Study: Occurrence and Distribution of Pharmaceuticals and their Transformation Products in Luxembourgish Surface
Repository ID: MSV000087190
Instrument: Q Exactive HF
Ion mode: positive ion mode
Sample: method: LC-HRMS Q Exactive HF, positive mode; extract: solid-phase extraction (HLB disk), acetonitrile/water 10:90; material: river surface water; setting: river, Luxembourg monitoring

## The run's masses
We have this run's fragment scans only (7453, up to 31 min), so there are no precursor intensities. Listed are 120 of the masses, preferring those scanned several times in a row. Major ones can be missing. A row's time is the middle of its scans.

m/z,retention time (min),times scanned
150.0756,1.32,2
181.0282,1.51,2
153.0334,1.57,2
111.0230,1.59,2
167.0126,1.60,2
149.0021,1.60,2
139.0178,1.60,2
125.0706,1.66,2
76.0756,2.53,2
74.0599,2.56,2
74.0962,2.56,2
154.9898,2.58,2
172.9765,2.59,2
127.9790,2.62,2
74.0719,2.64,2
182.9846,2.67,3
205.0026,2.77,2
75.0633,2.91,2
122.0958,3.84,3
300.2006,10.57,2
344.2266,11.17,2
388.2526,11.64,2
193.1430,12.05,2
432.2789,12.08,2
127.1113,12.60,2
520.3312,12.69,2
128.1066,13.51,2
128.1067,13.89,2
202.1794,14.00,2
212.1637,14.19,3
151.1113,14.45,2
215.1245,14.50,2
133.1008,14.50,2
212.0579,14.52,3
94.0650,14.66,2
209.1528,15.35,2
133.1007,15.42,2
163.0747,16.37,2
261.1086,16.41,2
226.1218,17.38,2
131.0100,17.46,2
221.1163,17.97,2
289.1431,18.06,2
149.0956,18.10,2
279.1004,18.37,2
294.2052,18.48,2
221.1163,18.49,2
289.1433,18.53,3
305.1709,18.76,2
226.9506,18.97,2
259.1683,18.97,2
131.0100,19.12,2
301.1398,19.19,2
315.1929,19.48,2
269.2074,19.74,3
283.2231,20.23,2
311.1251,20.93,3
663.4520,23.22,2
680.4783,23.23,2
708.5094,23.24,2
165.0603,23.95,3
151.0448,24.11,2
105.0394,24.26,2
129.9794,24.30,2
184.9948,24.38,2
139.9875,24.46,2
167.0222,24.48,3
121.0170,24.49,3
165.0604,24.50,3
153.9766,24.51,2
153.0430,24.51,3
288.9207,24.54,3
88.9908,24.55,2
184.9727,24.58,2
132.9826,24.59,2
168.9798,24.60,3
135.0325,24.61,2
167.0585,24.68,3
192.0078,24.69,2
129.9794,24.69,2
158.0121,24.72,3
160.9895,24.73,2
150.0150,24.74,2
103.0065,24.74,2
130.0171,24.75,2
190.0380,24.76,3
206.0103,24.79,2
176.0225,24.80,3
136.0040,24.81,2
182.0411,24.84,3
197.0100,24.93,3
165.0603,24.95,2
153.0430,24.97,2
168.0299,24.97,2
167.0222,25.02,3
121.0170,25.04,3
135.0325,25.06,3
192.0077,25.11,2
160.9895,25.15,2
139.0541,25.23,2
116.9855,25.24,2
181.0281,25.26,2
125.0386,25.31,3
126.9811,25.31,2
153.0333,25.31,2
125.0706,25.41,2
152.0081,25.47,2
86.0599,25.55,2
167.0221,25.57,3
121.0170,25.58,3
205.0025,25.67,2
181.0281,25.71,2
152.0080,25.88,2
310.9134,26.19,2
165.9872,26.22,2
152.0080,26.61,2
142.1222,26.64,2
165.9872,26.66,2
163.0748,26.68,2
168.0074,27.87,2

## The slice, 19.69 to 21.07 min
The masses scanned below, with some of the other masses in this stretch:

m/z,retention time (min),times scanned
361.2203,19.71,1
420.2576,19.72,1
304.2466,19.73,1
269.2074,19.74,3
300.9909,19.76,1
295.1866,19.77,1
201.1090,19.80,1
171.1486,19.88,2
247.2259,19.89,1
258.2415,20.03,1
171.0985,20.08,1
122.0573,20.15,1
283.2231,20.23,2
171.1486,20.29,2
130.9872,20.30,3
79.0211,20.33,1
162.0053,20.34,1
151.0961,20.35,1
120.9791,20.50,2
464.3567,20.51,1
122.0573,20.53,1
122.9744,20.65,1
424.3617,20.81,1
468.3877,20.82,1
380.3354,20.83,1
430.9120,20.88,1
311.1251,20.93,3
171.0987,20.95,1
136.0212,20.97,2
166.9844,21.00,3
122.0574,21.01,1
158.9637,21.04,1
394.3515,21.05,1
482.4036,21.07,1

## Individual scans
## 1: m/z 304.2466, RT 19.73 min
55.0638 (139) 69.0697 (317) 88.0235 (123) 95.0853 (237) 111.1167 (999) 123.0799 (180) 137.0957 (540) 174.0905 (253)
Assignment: [M+NH4]+ of C16H30O4, probably 2,2,4-Trimethyl-1,3-pentadienol diisobutyrate, CC(C)C(=O)OCC(C)(C)C(OC(=O)C(C)C)C(C)C. This scan alone may not settle the call.
Candidates for C16H30O4 [M+NH4]+, with the chance of each: 2,2,4-Trimethyl-1,3-pentadienol diisobutyrate, CC(C)C(=O)OCC(C)(C)C(OC(=O)C(C)C)C(C)C (0.82); something else (0.18)
Peak formulas, by exact mass: 69.0697: C5H9+; 95.0853: C7H11+; 111.1167: C8H15+; 123.0799: C8H11O+; 137.0957: C9H13O+

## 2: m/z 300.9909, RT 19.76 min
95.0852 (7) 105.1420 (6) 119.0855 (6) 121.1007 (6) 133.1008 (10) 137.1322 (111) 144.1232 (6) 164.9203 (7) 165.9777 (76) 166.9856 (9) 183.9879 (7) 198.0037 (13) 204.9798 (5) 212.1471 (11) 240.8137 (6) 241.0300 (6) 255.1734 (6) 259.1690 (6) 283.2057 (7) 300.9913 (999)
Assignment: Composition C14H9N2S3+; not identified further. This scan alone may not settle the call.

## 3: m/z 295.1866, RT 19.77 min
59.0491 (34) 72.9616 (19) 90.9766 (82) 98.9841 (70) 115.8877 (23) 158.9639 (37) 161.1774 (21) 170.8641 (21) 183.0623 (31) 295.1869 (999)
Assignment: Ion formula probably C15H28NaO4+. This ion alone may not settle the call.

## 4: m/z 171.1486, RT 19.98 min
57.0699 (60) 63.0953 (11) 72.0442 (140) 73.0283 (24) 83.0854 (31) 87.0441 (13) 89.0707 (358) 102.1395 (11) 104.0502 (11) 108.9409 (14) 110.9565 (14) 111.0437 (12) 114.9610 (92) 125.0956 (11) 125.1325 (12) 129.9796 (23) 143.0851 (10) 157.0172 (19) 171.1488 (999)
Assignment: Ion C9H19N2O+, likely [M+H]+ of C9H18N2O; structure open. This scan alone may not settle the call.
Candidates for C9H18N2O [M+H]+, with the chance of each: 3-Cyclohexyl-1,1-dimethylurea, CN(C)C(=O)NC1CCCCC1 (0.29); something else (0.71)
Peak formulas, by exact mass: 57.0699: C4H9+; 72.0442: C3H6NO+; 83.0854: C6H11+; 89.0707: C3H9N2O+; 171.1488: precursor

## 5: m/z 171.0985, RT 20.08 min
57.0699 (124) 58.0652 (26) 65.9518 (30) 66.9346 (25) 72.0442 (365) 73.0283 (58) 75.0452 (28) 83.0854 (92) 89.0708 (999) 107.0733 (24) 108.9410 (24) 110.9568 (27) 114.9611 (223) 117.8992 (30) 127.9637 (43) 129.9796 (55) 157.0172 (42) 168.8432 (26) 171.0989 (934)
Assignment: Low-mass fragments fit 57.0699 C4H9+. Formula: undetermined. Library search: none.

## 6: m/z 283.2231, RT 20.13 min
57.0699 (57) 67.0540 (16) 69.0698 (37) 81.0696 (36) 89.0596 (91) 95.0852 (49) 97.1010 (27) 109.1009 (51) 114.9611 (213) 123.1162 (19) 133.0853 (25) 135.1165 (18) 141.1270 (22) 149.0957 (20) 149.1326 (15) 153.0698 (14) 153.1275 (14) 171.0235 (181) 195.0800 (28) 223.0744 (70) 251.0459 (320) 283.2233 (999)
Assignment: Low-mass fragments fit 89.0596 C4H9O2+, 81.0696 C6H9+, 69.0698 C5H9+, 67.0540 C5H7+, 57.0699 C4H9+. Formula: undetermined. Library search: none.

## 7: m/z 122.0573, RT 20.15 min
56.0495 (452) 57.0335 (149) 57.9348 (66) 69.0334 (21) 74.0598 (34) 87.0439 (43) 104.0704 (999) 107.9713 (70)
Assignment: Ion formula probably C7H8NO+.

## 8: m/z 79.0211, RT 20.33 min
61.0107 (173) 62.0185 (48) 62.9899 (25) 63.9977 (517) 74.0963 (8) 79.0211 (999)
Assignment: [M+H]+ of C2H6OS: Dimethyl sulfoxide, C[S+](C)[O-].
Candidates for C2H6OS [M+H]+, with the chance of each: Dimethyl sulfoxide, C[S+](C)[O-] (0.90); something else (0.10)
Peak formulas, by exact mass: 61.0107: C2H5S+; 62.9899: CH3OS+; 79.0211: precursor

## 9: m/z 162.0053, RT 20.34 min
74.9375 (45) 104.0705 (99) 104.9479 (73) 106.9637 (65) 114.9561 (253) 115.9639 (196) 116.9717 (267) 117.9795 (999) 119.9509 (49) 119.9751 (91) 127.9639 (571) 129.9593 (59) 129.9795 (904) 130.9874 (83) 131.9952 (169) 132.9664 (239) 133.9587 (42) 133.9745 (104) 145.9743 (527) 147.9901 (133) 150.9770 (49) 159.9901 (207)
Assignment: Likely inorganic or metal-containing ion.

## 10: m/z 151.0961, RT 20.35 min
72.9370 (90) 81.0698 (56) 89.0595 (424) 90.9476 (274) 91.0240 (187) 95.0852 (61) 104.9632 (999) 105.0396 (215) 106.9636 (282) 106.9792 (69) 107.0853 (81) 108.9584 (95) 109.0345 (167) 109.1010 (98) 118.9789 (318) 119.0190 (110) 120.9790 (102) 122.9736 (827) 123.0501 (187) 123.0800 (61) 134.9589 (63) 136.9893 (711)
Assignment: Ion C6H15O4+, likely [M+H]+ of C6H14O4; structure open. Some main peaks are unassigned, so the spectrum may be mixed.

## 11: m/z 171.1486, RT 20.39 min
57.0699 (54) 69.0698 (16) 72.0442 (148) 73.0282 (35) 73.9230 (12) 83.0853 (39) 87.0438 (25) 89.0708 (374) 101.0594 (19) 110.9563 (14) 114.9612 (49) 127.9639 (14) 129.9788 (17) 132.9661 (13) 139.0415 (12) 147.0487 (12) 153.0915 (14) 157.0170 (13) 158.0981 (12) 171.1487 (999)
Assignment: Tentatively 3-Cyclohexyl-1,1-dimethylurea, CN(C)C(=O)NC1CCCCC1 (C9H18N2O, [M+H]+). This scan alone may not settle the call.
Candidates for C9H18N2O [M+H]+, with the chance of each: 3-Cyclohexyl-1,1-dimethylurea, CN(C)C(=O)NC1CCCCC1 (0.62); something else (0.38)
Peak formulas, by exact mass: 57.0699: C4H9+; 69.0698: C5H9+; 72.0442: C3H6NO+; 83.0853: C6H11+; 89.0708: C3H9N2O+; 171.1487: precursor

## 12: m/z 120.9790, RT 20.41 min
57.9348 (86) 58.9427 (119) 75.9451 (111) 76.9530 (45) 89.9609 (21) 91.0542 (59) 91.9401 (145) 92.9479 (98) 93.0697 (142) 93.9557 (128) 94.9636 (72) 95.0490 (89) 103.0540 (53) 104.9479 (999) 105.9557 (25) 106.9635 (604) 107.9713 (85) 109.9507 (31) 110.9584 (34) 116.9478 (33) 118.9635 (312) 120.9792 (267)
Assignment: Likely inorganic or metal-containing ion.

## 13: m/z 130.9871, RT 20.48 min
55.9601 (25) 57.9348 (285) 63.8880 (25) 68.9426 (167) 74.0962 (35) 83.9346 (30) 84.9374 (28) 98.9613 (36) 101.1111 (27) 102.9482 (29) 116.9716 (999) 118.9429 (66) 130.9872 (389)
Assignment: Likely inorganic or metal-containing ion.

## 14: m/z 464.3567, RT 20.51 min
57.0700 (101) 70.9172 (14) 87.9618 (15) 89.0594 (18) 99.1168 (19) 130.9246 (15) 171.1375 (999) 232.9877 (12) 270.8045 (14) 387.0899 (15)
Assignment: [M+NH4]+ of C24H46O7, probably Tetraethylene glycol di(2-ethylhexanoate), CCCCC(CC)C(=O)OCCOCCOCCOCCOC(=O)C(CC)CCCC.
Candidates for C24H46O7 [M+NH4]+, with the chance of each: Tetraethylene glycol di(2-ethylhexanoate), CCCCC(CC)C(=O)OCCOCCOCCOCCOC(=O)C(CC)CCCC (0.75); something else (0.25)
Peak formulas, by exact mass: 57.0700: C4H9+ (piece *CCCC); 171.1375: C10H19O2+ (piece *CCOC(=O)C(CC)CCCC)

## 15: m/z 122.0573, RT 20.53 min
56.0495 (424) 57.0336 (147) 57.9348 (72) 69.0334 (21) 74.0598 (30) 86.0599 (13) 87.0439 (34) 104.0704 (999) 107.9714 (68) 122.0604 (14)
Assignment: Ion formula probably C7H8NO+.

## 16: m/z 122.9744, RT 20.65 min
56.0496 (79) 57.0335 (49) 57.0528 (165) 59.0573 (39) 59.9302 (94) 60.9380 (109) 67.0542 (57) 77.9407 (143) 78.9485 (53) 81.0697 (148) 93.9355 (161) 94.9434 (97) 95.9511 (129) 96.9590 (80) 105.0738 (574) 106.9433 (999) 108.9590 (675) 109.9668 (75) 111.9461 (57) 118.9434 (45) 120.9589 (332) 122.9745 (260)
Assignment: Likely inorganic or metal-containing ion.

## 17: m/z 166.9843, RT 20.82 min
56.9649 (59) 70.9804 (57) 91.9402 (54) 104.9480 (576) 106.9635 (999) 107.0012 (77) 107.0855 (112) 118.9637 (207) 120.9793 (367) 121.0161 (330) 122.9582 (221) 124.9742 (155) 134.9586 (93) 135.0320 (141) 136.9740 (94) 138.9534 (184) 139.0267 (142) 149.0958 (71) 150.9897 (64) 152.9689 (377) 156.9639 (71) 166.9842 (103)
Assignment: Likely inorganic or metal-containing ion.

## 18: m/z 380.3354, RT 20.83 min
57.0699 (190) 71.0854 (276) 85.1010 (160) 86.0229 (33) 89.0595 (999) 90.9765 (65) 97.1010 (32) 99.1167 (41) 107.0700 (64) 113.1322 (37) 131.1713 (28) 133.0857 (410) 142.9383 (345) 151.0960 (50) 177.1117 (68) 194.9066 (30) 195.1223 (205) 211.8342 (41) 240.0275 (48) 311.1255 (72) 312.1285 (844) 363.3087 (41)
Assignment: [M+NH4]+ of C20H42O5; a weak lead is 3,6,9,12-Tetraoxatetracosan-1-ol, CCCCCCCCCCCCOCCOCCOCCOCCO or something close to it.
Peak formulas, by exact mass: 57.0699: C4H9+; 71.0854: C5H11+; 85.1010: C6H13+; 99.1167: C7H15+; 107.0700: C4H11O3+; 151.0960: C6H15O4+; 195.1223: C8H19O5+; 363.3087: C20H43O5+

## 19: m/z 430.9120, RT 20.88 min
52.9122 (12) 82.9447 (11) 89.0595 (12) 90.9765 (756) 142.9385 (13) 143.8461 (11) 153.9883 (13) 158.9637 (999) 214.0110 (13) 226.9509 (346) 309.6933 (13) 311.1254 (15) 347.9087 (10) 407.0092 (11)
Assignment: Likely salt cluster ion.

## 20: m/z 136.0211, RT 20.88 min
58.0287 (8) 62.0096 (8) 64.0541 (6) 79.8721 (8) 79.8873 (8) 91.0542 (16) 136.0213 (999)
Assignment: Ion formula probably C7H6NS+.

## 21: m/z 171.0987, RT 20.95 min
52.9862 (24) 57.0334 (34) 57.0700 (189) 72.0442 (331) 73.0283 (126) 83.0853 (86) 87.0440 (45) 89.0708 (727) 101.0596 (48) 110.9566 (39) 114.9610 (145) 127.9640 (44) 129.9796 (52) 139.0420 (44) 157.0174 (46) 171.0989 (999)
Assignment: Low-mass fragments fit 101.0596 C5H9O2+, 57.0700 C4H9+. Formula: undetermined. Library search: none.

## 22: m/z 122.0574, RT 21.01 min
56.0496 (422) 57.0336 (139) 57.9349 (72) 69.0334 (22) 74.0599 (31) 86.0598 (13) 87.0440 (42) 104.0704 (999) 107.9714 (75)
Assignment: Ion formula probably C7H8NO+.

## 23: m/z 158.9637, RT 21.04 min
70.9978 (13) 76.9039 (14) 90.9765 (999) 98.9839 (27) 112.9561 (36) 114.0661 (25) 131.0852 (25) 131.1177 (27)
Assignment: Likely salt cluster ion.

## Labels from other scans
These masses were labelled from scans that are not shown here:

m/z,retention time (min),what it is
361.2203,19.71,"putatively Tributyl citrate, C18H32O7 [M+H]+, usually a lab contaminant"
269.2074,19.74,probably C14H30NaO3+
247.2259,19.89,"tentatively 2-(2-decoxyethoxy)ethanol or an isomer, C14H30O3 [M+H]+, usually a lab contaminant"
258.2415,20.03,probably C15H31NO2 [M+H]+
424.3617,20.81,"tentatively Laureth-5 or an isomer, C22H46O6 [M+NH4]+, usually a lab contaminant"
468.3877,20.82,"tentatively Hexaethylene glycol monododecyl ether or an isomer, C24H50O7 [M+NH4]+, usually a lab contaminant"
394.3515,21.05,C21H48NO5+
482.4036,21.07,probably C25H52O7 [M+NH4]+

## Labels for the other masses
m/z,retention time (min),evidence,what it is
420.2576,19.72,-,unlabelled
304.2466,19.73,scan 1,"likely 2,2,4-Trimethyl-1,3-pentadienol diisobutyrate, C16H30O4 [M+NH4]+, usually a lab contaminant"
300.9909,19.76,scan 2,probably C14H9N2S3+
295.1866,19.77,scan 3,tentatively C15H28NaO4+
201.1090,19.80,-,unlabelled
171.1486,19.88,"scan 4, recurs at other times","probably C9H18N2O [M+H]+ (perhaps background, or a peak's tail)"
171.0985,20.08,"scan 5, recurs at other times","unlabelled (perhaps background, or a peak's tail)"
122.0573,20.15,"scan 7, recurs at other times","tentatively C7H8NO+ (perhaps background, or a peak's tail)"
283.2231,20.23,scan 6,unlabelled
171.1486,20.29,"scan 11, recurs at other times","tentatively 3-Cyclohexyl-1,1-dimethylurea, C9H18N2O [M+H]+ (perhaps background, or a peak's tail)"
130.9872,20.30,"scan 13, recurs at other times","probably an inorganic or metal-containing ion (perhaps background, or a peak's tail)"
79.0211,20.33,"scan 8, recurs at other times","Dimethyl sulfoxide, C2H6OS [M+H]+, usually a lab contaminant (perhaps background, or a peak's tail)"
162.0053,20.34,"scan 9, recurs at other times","probably an inorganic or metal-containing ion (perhaps background, or a peak's tail)"
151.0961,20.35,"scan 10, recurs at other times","probably C6H14O4 [M+H]+ (the spectrum may be mixed) (perhaps background, or a peak's tail)"
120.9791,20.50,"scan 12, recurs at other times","probably an inorganic or metal-containing ion (perhaps background, or a peak's tail)"
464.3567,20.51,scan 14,"likely Tetraethylene glycol di(2-ethylhexanoate), C24H46O7 [M+NH4]+, usually a lab contaminant"
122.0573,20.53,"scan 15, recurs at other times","tentatively C7H8NO+ (perhaps background, or a peak's tail)"
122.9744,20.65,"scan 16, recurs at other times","probably an inorganic or metal-containing ion (perhaps background, or a peak's tail)"
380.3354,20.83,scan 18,"tentatively 3,6,9,12-Tetraoxatetracosan-1-ol or an isomer, C20H42O5 [M+NH4]+, usually a lab contaminant"
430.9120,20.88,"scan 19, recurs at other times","probably a salt cluster ion (perhaps background, or a peak's tail)"
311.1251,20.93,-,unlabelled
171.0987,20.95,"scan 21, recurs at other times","unlabelled (perhaps background, or a peak's tail)"
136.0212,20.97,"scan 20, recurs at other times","tentatively C7H6NS+ (perhaps background, or a peak's tail)"
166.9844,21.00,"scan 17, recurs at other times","probably an inorganic or metal-containing ion (perhaps background, or a peak's tail)"
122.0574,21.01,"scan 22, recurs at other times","tentatively C7H8NO+ (perhaps background, or a peak's tail)"
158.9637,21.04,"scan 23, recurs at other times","probably a salt cluster ion (perhaps background, or a peak's tail)"